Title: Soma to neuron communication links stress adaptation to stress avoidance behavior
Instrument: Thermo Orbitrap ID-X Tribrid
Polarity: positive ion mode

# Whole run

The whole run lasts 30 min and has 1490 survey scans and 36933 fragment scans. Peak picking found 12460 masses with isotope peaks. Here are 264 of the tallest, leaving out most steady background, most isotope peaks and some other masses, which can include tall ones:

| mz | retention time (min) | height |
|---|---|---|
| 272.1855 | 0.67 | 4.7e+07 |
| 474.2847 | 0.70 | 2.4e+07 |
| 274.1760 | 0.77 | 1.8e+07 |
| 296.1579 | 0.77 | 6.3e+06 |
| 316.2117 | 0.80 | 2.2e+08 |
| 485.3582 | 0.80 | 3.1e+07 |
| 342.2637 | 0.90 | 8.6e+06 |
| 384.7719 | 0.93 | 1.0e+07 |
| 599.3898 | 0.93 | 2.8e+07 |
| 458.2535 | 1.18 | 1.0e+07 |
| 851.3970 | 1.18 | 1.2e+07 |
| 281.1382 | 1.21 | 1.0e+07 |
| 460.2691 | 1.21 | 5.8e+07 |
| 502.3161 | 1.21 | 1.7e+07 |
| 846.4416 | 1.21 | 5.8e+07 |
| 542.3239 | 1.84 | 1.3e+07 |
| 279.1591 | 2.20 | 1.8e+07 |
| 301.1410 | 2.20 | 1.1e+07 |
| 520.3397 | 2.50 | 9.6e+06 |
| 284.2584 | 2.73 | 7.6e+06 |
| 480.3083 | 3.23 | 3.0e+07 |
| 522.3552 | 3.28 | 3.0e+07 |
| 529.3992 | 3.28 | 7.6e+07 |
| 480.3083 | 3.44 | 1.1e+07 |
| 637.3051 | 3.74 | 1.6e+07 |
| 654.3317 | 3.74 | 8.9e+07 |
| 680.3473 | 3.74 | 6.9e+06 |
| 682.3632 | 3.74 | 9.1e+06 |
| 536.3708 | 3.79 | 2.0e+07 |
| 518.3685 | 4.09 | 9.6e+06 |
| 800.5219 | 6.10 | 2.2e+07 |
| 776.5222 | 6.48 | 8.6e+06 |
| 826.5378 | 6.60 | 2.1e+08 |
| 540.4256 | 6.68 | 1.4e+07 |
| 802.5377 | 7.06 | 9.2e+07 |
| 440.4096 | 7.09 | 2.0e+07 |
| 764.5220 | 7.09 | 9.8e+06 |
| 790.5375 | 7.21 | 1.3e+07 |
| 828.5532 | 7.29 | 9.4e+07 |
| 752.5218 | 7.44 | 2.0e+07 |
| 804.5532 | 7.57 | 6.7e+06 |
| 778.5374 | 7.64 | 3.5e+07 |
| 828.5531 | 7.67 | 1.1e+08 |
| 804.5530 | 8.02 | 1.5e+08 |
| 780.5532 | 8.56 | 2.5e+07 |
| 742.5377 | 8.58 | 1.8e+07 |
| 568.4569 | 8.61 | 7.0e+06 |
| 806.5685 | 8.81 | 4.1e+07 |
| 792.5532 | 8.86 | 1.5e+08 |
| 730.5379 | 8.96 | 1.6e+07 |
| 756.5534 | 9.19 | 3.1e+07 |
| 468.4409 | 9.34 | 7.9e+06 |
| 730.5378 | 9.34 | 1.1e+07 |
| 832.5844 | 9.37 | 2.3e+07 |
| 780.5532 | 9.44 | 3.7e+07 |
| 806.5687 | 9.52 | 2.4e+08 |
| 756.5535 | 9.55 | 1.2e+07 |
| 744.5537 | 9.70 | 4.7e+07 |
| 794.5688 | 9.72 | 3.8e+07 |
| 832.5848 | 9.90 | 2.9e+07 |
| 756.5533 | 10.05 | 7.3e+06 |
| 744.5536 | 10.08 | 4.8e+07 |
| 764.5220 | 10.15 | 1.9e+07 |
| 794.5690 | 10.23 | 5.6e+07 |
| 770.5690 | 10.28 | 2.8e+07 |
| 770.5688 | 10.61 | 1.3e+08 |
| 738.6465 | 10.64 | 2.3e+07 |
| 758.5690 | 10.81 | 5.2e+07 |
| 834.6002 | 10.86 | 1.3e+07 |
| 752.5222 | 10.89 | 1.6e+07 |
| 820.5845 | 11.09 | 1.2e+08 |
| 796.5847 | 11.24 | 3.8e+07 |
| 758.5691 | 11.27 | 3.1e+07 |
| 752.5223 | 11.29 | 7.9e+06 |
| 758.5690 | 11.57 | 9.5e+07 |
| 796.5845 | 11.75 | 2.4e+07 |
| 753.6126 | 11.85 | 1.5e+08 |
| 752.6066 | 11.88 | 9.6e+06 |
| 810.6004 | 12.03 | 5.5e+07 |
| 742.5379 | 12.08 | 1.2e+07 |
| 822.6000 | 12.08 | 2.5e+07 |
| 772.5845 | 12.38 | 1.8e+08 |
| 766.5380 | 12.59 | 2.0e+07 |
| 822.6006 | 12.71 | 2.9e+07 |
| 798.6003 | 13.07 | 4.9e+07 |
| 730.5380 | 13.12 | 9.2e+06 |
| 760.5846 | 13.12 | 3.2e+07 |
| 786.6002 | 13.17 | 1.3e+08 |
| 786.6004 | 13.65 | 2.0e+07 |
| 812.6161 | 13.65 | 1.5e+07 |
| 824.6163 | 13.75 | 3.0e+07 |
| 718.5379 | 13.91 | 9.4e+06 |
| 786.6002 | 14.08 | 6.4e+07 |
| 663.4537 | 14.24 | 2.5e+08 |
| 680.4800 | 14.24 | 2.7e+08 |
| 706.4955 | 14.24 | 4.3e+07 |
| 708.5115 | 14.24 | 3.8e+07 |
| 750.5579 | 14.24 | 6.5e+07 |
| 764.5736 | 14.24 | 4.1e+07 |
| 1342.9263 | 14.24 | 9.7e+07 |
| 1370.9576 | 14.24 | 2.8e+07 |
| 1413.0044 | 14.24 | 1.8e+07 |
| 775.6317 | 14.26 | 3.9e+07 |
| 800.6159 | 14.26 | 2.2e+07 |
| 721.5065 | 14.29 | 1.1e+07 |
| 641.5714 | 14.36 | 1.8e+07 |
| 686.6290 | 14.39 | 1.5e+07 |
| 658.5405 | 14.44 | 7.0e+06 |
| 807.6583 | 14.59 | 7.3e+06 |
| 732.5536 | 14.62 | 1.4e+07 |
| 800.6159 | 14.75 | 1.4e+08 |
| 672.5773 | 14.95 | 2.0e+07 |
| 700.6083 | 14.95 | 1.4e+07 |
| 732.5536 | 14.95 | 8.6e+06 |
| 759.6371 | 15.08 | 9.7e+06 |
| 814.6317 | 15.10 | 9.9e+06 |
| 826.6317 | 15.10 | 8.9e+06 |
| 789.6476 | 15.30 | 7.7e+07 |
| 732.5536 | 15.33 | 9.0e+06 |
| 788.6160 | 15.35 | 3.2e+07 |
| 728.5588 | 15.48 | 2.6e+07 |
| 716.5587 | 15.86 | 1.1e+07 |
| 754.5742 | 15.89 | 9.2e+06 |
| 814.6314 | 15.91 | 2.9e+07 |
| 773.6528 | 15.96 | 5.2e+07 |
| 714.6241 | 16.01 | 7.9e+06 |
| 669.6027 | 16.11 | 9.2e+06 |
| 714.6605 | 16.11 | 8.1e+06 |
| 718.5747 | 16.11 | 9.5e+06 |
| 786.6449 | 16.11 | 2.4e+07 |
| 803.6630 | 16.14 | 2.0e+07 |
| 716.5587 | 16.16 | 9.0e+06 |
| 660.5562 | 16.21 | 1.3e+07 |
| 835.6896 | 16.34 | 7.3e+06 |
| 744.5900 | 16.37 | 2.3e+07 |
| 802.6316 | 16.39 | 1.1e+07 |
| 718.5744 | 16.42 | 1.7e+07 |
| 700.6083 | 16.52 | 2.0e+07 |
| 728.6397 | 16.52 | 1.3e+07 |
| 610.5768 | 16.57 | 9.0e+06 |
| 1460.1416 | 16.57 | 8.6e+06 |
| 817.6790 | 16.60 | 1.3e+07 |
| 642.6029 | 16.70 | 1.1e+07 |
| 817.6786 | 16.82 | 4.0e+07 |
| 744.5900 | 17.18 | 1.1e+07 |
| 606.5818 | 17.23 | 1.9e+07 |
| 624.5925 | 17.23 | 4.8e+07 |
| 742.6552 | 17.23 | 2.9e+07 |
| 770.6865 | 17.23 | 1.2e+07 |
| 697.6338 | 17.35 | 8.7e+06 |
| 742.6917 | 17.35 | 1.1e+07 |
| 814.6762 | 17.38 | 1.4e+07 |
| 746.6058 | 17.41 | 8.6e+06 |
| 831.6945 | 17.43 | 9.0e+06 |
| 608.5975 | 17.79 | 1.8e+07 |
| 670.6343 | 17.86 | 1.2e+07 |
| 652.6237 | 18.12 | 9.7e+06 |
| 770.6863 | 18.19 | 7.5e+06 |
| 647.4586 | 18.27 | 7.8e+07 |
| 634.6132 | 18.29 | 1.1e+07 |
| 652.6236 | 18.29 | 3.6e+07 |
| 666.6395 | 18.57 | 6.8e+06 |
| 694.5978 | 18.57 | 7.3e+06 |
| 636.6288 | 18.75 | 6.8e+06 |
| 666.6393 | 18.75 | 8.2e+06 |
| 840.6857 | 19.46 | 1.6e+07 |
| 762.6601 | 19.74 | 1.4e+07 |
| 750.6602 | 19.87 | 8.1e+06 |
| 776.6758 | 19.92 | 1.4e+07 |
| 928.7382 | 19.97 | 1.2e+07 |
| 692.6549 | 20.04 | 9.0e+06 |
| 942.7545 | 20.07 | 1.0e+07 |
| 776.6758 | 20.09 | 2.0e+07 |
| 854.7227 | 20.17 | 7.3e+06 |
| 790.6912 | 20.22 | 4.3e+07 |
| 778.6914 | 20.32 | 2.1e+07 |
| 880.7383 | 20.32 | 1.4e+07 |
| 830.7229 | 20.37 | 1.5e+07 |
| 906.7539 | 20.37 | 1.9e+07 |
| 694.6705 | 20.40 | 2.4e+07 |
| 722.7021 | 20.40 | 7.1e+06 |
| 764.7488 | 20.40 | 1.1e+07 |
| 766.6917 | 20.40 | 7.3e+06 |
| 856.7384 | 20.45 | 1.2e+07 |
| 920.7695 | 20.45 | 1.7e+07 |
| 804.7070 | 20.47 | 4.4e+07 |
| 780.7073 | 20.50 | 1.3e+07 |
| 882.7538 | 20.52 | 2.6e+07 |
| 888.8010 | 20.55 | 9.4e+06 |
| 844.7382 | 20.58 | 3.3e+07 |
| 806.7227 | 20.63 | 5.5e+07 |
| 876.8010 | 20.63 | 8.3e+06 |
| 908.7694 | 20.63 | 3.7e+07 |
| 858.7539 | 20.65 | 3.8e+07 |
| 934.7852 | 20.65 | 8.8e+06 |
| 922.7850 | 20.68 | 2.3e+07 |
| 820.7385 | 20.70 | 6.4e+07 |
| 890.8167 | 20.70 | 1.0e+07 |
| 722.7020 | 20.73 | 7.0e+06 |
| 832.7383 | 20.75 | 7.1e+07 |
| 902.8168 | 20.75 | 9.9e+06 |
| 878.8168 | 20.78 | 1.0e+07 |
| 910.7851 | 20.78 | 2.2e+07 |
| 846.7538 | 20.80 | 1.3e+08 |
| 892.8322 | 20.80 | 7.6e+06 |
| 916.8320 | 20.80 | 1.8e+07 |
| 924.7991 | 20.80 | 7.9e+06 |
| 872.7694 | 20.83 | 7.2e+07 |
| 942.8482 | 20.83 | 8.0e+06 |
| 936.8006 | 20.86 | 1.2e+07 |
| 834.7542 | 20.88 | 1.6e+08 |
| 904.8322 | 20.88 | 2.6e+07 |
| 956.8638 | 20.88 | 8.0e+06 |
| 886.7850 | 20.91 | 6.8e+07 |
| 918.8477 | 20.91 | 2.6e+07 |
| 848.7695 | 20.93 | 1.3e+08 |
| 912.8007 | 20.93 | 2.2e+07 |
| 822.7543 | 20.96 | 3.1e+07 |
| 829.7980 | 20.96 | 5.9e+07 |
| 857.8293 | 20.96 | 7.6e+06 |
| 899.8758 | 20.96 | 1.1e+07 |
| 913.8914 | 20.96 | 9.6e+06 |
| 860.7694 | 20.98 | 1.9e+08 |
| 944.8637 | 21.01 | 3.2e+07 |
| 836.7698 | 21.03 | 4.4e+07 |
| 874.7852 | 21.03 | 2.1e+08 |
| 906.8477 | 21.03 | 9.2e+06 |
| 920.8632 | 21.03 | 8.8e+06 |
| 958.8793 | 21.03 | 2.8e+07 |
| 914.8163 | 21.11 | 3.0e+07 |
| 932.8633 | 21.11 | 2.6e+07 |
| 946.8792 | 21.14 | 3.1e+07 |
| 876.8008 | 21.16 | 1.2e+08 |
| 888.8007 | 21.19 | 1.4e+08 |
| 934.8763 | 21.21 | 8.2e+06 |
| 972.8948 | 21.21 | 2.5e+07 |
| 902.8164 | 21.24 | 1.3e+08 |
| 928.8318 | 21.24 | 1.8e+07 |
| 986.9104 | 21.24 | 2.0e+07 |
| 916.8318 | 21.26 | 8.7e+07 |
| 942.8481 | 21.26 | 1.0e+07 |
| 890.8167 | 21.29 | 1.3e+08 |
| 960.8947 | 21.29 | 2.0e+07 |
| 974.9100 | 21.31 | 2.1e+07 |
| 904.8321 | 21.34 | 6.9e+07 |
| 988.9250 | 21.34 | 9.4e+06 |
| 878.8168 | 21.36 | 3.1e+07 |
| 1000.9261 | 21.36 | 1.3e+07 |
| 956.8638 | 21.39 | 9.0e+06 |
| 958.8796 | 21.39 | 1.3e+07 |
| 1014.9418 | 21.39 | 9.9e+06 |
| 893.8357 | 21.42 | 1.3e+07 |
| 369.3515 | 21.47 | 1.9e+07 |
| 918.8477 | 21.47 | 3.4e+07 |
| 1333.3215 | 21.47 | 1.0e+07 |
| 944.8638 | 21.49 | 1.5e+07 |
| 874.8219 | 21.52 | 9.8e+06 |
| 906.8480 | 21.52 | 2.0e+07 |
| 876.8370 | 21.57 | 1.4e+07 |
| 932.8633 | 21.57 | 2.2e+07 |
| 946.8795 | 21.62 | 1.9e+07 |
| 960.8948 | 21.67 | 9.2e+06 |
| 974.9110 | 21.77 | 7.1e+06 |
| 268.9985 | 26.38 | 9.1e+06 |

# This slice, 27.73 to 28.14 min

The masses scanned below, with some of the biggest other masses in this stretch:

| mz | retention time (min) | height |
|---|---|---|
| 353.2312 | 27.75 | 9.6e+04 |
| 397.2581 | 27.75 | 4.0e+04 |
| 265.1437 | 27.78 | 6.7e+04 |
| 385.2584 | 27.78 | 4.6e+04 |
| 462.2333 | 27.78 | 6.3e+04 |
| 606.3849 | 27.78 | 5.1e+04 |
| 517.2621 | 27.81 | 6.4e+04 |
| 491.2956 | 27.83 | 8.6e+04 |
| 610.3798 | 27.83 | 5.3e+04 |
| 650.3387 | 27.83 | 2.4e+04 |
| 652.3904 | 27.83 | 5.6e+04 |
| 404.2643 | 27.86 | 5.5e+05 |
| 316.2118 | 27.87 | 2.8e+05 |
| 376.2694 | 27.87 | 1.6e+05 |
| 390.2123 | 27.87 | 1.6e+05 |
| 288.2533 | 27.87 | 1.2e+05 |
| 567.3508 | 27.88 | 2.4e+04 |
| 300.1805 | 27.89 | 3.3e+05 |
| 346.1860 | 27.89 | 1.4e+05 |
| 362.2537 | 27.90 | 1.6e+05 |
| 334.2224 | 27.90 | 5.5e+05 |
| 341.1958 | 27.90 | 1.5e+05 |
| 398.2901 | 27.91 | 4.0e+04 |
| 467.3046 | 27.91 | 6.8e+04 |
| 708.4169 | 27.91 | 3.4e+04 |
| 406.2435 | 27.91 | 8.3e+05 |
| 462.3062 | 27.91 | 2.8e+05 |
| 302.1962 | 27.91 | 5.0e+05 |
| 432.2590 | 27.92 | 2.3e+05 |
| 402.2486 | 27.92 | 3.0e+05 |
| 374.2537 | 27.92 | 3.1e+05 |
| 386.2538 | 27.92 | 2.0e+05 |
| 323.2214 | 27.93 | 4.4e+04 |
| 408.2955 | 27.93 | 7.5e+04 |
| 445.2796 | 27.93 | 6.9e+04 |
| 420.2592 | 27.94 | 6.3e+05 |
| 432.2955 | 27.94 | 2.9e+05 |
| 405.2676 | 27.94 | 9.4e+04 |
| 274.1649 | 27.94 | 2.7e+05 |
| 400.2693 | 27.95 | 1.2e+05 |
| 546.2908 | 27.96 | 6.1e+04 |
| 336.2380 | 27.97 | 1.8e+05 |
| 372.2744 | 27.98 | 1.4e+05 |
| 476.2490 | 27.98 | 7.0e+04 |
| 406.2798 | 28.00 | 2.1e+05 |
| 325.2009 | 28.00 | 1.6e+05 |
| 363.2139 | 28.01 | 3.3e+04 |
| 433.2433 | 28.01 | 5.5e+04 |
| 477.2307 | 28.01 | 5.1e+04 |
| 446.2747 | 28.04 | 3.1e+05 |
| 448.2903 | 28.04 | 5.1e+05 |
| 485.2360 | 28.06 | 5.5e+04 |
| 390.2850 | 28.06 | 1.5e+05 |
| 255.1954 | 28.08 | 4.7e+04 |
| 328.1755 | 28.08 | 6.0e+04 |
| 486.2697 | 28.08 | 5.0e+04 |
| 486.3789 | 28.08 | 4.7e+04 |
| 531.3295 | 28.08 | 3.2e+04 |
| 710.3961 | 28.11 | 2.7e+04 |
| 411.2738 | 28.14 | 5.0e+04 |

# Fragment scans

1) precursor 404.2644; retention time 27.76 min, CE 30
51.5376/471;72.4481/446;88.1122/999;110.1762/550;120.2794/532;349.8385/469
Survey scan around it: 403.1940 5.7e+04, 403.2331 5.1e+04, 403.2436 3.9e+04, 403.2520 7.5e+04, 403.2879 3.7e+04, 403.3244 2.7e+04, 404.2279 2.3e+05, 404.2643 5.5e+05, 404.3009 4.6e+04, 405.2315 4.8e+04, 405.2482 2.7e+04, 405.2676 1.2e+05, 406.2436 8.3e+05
Ion formula probably C20H38NO7+. A better scan would help confirm this. Much of the strong signal is not assigned to this ion.

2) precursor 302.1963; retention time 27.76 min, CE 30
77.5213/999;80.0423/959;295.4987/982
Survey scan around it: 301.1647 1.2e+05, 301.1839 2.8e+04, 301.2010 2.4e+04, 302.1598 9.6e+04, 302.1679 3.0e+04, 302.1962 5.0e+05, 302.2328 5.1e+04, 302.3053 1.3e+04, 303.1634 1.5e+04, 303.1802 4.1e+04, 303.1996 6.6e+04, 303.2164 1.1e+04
The ion is C15H28NO5+. A better scan would help confirm this. Much of the strong signal is not assigned to this ion.

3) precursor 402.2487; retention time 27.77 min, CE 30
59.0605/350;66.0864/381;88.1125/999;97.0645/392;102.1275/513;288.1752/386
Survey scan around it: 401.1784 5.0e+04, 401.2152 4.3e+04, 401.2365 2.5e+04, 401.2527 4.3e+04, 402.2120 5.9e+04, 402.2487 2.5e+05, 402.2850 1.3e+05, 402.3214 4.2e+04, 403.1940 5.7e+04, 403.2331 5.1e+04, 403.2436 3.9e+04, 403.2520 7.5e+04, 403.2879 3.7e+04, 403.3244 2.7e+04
Ion formula probably C20H36NO7+. A better scan would help confirm this. The spectrum may be mixed.
Peaks: 88.1125 C5H14N+; 97.0645 C6H9O+; 102.1275 C6H16N+

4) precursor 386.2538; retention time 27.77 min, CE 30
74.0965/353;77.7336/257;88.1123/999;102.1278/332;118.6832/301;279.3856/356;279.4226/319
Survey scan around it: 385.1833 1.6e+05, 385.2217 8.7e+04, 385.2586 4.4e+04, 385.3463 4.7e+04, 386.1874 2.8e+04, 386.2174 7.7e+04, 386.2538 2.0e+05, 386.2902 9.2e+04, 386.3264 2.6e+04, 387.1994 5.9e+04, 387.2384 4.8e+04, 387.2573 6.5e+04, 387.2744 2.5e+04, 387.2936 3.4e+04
Ion formula probably C20H36NO6+. The spectrum may be mixed.
Peaks: 74.0965 C4H12N+; 88.1123 C5H14N+; 102.1278 C6H16N+

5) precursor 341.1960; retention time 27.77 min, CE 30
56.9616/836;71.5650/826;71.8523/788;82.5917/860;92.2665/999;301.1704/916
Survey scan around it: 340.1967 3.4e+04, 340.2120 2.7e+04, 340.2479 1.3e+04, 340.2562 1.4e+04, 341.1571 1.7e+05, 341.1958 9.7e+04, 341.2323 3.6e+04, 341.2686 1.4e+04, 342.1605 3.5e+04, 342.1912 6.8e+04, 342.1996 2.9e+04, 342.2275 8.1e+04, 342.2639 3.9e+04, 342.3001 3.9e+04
Ion formula probably C18H29O6+. This ion alone may not settle the call. Much of the strong signal is not assigned to this ion. The spectrum may be mixed.

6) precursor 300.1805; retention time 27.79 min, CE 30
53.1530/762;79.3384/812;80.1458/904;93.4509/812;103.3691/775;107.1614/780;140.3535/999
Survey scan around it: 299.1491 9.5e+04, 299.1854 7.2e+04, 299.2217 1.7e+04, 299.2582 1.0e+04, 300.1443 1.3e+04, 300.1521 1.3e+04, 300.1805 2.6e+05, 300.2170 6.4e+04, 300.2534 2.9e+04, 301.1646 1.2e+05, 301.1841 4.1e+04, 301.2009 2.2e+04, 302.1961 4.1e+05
Ion formula probably C15H26NO5+. A better scan would help confirm this. Much of the strong signal is not assigned to this ion.

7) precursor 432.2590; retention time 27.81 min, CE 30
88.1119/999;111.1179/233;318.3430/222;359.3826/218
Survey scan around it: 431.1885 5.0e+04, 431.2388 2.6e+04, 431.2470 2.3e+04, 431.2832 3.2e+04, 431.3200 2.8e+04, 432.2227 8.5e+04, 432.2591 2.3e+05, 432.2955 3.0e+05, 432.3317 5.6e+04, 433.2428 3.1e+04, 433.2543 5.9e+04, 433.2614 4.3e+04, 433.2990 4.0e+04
Ion formula probably C21H38NO8+. A better scan would help confirm this. The spectrum may be mixed.
Peaks: 88.1119 C5H14N+

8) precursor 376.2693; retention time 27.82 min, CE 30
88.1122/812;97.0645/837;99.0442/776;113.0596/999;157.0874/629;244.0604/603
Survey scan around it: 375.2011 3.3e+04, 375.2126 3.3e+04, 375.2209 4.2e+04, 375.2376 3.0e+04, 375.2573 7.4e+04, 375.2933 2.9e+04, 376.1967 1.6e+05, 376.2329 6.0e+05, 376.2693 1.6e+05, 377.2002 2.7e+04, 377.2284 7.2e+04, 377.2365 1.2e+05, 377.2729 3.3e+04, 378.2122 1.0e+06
Ion formula probably C19H38NO6+. The spectrum may be mixed.
Peaks: 88.1122 C5H14N+; 97.0645 C6H9O+; 99.0442 C5H7O2+; 113.0596 C6H9O2+; 157.0874 C11H11N+•

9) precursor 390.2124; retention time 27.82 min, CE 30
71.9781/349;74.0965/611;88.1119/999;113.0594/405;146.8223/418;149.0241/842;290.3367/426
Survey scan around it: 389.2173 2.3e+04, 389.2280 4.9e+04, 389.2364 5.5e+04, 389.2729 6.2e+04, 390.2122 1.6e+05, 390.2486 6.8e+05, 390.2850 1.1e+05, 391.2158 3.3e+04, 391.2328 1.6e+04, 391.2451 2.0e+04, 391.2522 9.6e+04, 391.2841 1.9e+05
Ion formula probably C18H32NO8+. A better scan would help confirm this. The spectrum may be mixed.
Peaks: 74.0965 C4H12N+; 88.1119 C5H14N+; 113.0594 C6H9O2+; 149.0241 C8H5O3+

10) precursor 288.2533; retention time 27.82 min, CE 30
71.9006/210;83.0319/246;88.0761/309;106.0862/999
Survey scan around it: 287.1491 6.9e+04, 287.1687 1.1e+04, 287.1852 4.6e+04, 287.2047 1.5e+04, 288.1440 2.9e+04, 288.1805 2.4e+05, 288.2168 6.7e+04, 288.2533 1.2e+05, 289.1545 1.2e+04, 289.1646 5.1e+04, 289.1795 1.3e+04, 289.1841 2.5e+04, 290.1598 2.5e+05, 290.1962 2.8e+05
[M+H]+ of C16H33NO3; a weak lead is Lauryl diethanolamide, CCCCCCCCCCCC(=O)N(CCO)CCO or something close to it. The spectrum may be mixed.
Structure candidates for C16H33NO3 [M+H]+, most likely first: Lauryl diethanolamide, CCCCCCCCCCCC(=O)N(CCO)CCO: 0.32; other: 0.68
Peaks: 88.0761 C4H10NO+; 106.0862 C4H12NO2+

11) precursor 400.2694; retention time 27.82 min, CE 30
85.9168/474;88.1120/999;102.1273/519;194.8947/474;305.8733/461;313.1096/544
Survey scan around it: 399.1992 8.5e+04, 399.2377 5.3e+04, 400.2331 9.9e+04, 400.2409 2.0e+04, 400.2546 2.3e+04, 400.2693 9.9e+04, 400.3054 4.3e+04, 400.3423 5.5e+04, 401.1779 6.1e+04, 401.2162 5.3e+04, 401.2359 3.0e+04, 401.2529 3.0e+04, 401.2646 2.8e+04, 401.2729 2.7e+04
Ion formula probably C21H38NO6+. A better scan would help confirm this. Much of the strong signal is not assigned to this ion. The spectrum may be mixed.

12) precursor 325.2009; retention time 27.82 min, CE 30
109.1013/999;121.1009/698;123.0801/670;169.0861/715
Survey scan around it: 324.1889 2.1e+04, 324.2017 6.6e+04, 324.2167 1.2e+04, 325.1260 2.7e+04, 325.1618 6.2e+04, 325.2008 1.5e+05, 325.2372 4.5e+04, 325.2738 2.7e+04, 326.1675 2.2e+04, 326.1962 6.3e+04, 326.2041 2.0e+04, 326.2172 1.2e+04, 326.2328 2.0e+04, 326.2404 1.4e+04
The ion is C18H29O5+.
Peaks: 109.1013 C8H13+; 121.1009 C9H13+; 123.0801 C8H11O+; 169.0861 C9H13O3+

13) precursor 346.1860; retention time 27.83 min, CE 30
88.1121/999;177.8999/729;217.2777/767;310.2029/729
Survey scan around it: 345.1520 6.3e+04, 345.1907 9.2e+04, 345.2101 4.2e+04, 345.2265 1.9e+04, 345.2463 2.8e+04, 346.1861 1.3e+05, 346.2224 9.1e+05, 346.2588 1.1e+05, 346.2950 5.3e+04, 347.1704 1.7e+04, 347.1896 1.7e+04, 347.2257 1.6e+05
Ion formula probably C16H28NO7+. A better scan would help confirm this. Much of the strong signal is not assigned to this ion. The spectrum may be mixed.

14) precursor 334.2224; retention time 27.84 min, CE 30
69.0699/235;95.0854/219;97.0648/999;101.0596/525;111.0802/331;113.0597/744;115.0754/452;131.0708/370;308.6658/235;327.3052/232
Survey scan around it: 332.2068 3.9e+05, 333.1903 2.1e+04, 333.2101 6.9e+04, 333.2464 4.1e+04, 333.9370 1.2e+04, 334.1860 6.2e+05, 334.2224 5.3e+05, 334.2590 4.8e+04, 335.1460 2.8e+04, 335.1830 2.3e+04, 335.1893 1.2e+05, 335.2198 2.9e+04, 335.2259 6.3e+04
Ion C16H32NO6+, likely [M+NH4]+ of C16H28O6; structure open. The spectrum may be mixed.
Peaks: 69.0699 C5H9+; 95.0854 C7H11+; 97.0648 C6H9O+; 101.0596 C5H9O2+; 111.0802 C7H11O+; 113.0597 C6H9O2+; 115.0754 C6H11O2+; 131.0708 C6H11O3+

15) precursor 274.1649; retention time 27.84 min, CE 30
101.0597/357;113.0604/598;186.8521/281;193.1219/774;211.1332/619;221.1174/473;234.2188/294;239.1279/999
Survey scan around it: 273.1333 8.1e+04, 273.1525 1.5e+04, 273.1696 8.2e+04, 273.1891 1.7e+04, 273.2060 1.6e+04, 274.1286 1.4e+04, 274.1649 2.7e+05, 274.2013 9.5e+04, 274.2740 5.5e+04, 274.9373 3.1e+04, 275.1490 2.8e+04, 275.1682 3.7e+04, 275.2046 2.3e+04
Ion C13H24NO5+, likely [M+NH4]+ of C13H20O5; structure open.
Peaks: 101.0597 C5H9O2+; 113.0604 C6H9O2+; 193.1219 C12H17O2+; 211.1332 C12H19O3+; 221.1174 C13H17O3+; 239.1279 C13H19O4+

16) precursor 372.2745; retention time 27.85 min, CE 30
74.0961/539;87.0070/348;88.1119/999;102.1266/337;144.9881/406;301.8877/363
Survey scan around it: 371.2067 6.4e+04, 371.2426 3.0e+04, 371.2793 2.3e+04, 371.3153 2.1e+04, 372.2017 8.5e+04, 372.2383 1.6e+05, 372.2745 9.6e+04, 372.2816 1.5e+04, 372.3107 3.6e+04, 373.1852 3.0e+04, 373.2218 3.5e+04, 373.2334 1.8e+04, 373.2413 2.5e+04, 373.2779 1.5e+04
Ion formula probably C20H38NO5+. The spectrum may be mixed.
Peaks: 74.0961 C4H12N+; 87.0070 C3H3O3+; 88.1119 C5H14N+; 102.1266 C6H16N+

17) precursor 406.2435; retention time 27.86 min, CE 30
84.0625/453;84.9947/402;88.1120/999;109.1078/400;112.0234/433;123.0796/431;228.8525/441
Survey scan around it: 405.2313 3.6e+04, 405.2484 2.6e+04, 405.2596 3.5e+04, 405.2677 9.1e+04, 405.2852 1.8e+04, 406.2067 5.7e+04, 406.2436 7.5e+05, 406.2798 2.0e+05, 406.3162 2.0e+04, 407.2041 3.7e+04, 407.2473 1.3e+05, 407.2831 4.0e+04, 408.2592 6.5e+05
Ion formula probably C19H36NO8+. A better scan would help confirm this.
Peaks: 123.0796 C8H11O+

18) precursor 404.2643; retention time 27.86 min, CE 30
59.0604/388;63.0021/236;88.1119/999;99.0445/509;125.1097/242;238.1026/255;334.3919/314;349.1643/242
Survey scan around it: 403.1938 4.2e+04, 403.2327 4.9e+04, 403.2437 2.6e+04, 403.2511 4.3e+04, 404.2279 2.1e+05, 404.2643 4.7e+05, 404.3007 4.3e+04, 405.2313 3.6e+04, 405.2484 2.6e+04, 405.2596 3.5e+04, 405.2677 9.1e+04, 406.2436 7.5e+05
Ion formula probably C20H38NO7+. A better scan would help confirm this.

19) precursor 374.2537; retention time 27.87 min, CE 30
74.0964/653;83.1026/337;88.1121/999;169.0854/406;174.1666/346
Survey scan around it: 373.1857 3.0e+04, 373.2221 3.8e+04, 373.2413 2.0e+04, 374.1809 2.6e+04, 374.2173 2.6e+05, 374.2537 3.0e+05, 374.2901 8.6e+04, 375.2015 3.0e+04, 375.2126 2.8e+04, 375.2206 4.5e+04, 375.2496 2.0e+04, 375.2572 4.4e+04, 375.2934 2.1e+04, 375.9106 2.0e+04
Ion formula probably C19H36NO6+. A better scan would help confirm this. The spectrum may be mixed.
Peaks: 74.0964 C4H12N+; 88.1121 C5H14N+; 169.0854 C9H13O3+

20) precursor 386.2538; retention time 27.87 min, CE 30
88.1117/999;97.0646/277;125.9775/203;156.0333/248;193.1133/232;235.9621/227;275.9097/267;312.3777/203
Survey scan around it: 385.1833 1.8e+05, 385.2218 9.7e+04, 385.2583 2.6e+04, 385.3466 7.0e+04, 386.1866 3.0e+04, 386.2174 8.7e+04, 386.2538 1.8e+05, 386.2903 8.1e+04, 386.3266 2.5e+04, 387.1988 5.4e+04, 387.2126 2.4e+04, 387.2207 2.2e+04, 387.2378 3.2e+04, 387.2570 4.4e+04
Ion formula probably C20H36NO6+. A better scan would help confirm this. Much of the strong signal is not assigned to this ion. The spectrum may be mixed.

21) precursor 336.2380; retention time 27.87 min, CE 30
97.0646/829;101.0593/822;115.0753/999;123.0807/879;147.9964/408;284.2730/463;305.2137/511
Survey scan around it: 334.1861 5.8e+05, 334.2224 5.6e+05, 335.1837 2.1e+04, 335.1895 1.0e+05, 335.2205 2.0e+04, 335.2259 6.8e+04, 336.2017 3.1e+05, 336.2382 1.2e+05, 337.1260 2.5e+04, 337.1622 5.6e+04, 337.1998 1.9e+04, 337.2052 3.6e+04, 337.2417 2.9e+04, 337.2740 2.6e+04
Ion formula probably C16H34NO6+. The spectrum may be mixed.
Peaks: 97.0646 C6H9O+; 101.0593 C5H9O2+; 115.0753 C6H11O2+; 123.0807 C8H11O+

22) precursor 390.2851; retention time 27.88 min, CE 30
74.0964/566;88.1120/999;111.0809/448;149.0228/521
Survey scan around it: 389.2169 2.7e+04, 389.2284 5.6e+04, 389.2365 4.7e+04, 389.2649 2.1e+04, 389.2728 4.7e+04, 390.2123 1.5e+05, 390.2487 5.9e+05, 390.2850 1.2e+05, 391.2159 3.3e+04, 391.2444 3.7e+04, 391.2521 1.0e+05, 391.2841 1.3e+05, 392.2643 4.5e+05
Ion formula probably C20H40NO6+. A better scan would help confirm this. The spectrum may be mixed.
Peaks: 74.0964 C4H12N+; 88.1120 C5H14N+; 111.0809 C7H11O+; 149.0228 C8H5O3+

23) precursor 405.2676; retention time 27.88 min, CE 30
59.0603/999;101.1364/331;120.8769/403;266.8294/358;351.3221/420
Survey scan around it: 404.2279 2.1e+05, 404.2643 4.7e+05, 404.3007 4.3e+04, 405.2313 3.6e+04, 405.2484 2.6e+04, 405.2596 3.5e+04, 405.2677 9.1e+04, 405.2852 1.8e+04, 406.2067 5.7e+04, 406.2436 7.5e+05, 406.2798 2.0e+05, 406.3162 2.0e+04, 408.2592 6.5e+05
Ion formula probably C20H38NO7+. The selected precursor is its M+1 isotope peak. The spectrum may be mixed.

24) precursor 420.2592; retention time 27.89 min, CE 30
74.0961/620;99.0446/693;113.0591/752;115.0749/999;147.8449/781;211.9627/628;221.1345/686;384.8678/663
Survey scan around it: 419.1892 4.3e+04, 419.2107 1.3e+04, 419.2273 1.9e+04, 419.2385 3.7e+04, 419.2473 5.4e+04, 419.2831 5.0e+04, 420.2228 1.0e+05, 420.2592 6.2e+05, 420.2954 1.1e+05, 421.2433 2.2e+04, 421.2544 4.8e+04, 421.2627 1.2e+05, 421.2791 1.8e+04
Ion formula probably C20H38NO8+. A better scan would help confirm this.
Peaks: 99.0446 C5H7O2+; 113.0591 C6H9O2+; 115.0749 C6H11O2+

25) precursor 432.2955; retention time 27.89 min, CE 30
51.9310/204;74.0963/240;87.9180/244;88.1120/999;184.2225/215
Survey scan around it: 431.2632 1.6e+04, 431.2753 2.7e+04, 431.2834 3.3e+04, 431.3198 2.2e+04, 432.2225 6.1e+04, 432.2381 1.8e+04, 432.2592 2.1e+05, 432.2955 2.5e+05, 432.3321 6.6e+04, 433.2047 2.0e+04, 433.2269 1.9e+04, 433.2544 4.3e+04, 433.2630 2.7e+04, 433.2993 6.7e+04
Ion formula probably C22H42NO7+. A better scan would help confirm this. The spectrum may be mixed.
Peaks: 74.0963 C4H12N+; 88.1120 C5H14N+

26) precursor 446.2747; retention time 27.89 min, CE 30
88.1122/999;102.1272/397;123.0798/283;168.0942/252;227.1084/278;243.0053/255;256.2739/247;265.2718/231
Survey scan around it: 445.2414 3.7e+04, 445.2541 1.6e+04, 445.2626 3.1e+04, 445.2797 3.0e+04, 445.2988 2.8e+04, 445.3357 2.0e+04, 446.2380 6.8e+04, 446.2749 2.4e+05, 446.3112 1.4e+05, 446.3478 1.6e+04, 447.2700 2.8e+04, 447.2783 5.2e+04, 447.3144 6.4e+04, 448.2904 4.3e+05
Ion formula probably C22H40NO8+. This ion alone may not settle the call.
Peaks: 88.1122 C5H14N+; 102.1272 C6H16N+; 123.0798 C8H11O+

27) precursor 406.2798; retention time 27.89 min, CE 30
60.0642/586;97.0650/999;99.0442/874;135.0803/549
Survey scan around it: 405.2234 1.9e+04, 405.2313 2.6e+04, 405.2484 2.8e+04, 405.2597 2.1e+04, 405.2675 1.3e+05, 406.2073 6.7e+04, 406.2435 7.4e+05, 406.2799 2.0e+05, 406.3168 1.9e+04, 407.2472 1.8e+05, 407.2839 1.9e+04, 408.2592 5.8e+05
Ion formula probably C20H40NO7+. A better scan would help confirm this. The spectrum may be mixed.
Peaks: 97.0650 C6H9O+; 99.0442 C5H7O2+; 135.0803 C9H11O+

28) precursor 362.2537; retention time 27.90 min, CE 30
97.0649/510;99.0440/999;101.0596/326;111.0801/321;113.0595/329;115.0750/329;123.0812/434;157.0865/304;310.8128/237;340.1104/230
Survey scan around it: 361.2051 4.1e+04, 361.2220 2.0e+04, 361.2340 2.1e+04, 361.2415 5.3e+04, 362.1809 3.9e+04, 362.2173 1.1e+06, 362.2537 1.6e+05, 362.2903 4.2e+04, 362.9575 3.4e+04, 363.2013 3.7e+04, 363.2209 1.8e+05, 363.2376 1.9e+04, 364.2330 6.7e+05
Ion formula probably C18H36NO6+. The spectrum may be mixed.
Peaks: 97.0649 C6H9O+; 99.0440 C5H7O2+; 101.0596 C5H9O2+; 111.0801 C7H11O+; 113.0595 C6H9O2+; 115.0750 C6H11O2+; 123.0812 C8H11O+; 157.0865 C8H13O3+

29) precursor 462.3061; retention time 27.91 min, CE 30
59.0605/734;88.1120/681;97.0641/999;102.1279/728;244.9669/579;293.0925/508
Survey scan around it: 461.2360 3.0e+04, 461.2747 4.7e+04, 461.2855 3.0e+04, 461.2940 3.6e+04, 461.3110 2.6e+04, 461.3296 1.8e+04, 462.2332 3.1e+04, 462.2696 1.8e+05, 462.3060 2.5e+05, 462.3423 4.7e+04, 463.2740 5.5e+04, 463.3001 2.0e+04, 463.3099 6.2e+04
Ion formula probably C23H44NO8+. This ion alone may not settle the call. The spectrum may be mixed.
Peaks: 88.1120 C5H14N+; 97.0641 C6H9O+; 102.1279 C6H16N+

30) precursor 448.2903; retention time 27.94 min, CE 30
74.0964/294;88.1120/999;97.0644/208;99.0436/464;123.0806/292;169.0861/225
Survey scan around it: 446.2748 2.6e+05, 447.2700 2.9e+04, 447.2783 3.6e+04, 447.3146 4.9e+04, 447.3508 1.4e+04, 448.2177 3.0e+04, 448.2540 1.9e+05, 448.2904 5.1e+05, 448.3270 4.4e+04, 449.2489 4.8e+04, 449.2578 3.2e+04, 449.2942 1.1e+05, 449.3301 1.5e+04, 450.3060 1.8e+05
Ion formula probably C22H42NO8+.
Peaks: 74.0964 C4H12N+; 88.1120 C5H14N+; 97.0644 C6H9O+; 99.0436 C5H7O2+; 123.0806 C8H11O+; 169.0861 C9H13O3+

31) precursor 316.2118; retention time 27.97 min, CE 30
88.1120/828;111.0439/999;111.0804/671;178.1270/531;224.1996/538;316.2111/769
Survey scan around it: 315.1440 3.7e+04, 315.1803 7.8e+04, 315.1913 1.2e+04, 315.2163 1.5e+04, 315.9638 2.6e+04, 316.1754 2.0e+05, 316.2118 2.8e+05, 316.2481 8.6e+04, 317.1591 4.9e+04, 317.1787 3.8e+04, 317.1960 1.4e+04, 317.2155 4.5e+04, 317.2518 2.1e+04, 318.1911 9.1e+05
The ion is C16H30NO5+.
Peaks: 88.1120 C5H14N+; 111.0439 C6H7O2+; 111.0804 C7H11O+; 224.1996 C14H26NO+; 316.2111 precursor

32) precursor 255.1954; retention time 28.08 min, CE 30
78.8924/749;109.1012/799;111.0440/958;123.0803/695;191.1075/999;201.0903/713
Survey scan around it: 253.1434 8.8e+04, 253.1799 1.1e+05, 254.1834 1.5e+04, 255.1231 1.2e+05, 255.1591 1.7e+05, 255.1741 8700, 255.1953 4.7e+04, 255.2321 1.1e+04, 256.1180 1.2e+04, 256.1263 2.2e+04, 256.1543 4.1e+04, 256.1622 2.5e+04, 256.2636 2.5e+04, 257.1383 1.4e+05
Ion formula probably C15H27O3+. Much of the strong signal is not assigned to this ion. The spectrum may be mixed.

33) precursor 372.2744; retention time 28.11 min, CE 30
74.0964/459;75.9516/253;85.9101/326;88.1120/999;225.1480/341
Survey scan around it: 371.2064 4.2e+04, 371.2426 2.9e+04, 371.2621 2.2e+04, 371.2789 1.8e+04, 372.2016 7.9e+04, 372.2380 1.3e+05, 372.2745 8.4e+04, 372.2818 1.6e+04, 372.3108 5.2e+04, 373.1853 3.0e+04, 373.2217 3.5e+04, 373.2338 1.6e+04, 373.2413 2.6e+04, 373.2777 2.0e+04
The ion is C20H38NO5+.
Peaks: 225.1480 C13H21O3+

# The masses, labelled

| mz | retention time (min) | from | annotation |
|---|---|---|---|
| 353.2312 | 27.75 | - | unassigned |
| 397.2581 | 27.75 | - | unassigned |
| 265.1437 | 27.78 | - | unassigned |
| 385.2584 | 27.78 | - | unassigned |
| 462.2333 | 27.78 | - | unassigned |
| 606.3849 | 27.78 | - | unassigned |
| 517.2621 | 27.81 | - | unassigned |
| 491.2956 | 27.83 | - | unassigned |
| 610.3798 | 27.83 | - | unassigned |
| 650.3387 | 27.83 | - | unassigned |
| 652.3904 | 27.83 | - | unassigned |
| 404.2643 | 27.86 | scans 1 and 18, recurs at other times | tentatively C20H38NO7+ (the spectrum may be mixed) (perhaps background, or a peak's tail) |
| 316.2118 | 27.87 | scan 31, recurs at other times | C16H30NO5+ (perhaps background, or a peak's tail) |
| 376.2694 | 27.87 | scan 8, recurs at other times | tentatively C19H38NO6+ (the spectrum may be mixed) (perhaps background, or a peak's tail) |
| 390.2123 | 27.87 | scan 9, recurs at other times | tentatively C18H32NO8+ (the spectrum may be mixed) (perhaps background, or a peak's tail) |
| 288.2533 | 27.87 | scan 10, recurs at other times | tentatively Lauryl diethanolamide or an isomer, C16H33NO3 [M+H]+ (the spectrum may be mixed), usually a lab contaminant (perhaps background, or a peak's tail) |
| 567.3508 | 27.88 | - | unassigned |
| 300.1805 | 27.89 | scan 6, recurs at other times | tentatively C15H26NO5+ (the spectrum may be mixed) (perhaps background, or a peak's tail) |
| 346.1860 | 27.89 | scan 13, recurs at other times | tentatively C16H28NO7+ (the spectrum may be mixed) (perhaps background, or a peak's tail) |
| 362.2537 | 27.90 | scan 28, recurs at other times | tentatively C18H36NO6+ (the spectrum may be mixed) (perhaps background, or a peak's tail) |
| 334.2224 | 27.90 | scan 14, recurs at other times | probably C16H28O6 [M+NH4]+ (the spectrum may be mixed) (perhaps background, or a peak's tail) |
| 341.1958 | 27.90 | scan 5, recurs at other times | tentatively C18H29O6+ (the spectrum may be mixed) (perhaps background, or a peak's tail) |
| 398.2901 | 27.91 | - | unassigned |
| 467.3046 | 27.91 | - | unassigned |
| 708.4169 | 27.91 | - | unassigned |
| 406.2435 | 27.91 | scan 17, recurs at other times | tentatively C19H36NO8+ (perhaps background, or a peak's tail) |
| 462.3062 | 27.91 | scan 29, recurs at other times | tentatively C23H44NO8+ (the spectrum may be mixed) (perhaps background, or a peak's tail) |
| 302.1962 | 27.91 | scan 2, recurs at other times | probably C15H28NO5+ (the spectrum may be mixed) (perhaps background, or a peak's tail) |
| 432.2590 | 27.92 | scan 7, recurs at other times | tentatively C21H38NO8+ (the spectrum may be mixed) (perhaps background, or a peak's tail) |
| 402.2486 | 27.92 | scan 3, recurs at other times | tentatively C20H36NO7+ (the spectrum may be mixed) (perhaps background, or a peak's tail) |
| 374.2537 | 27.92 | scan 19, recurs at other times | tentatively C19H36NO6+ (the spectrum may be mixed) (perhaps background, or a peak's tail) |
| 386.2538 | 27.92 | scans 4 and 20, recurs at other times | tentatively C20H36NO6+ (the spectrum may be mixed) (perhaps background, or a peak's tail) |
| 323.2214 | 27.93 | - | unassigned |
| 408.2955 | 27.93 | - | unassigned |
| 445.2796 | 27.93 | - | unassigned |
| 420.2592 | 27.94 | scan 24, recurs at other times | tentatively C20H38NO8+ (perhaps background, or a peak's tail) |
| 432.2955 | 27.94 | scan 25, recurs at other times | tentatively C22H42NO7+ (the spectrum may be mixed) (perhaps background, or a peak's tail) |
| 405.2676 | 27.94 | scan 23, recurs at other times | perhaps an isotope peak of C20H38NO7+ (perhaps background, or a peak's tail) |
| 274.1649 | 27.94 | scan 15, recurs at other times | probably C13H20O5 [M+NH4]+ (perhaps background, or a peak's tail) |
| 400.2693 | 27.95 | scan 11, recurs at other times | tentatively C21H38NO6+ (the spectrum may be mixed) (perhaps background, or a peak's tail) |
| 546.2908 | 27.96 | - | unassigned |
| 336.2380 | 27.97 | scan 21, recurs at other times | tentatively C16H34NO6+ (the spectrum may be mixed) (perhaps background, or a peak's tail) |
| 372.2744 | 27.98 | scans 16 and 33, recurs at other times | tentatively C20H38NO5+ (the spectrum may be mixed) (perhaps background, or a peak's tail) |
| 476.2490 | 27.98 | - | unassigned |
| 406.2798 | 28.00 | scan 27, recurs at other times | tentatively C20H40NO7+ (the spectrum may be mixed) (perhaps background, or a peak's tail) |
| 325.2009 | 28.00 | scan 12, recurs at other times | C18H29O5+ (perhaps background, or a peak's tail) |
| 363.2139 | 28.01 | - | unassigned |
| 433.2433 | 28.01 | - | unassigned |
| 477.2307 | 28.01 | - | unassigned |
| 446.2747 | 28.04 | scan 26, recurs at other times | tentatively C22H40NO8+ (perhaps background, or a peak's tail) |
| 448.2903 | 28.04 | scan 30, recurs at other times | tentatively C22H42NO8+ (perhaps background, or a peak's tail) |
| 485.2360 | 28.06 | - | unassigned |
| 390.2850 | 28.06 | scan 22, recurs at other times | tentatively C20H40NO6+ (the spectrum may be mixed) (perhaps background, or a peak's tail) |
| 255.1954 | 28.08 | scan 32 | tentatively C15H27O3+ (the spectrum may be mixed) |
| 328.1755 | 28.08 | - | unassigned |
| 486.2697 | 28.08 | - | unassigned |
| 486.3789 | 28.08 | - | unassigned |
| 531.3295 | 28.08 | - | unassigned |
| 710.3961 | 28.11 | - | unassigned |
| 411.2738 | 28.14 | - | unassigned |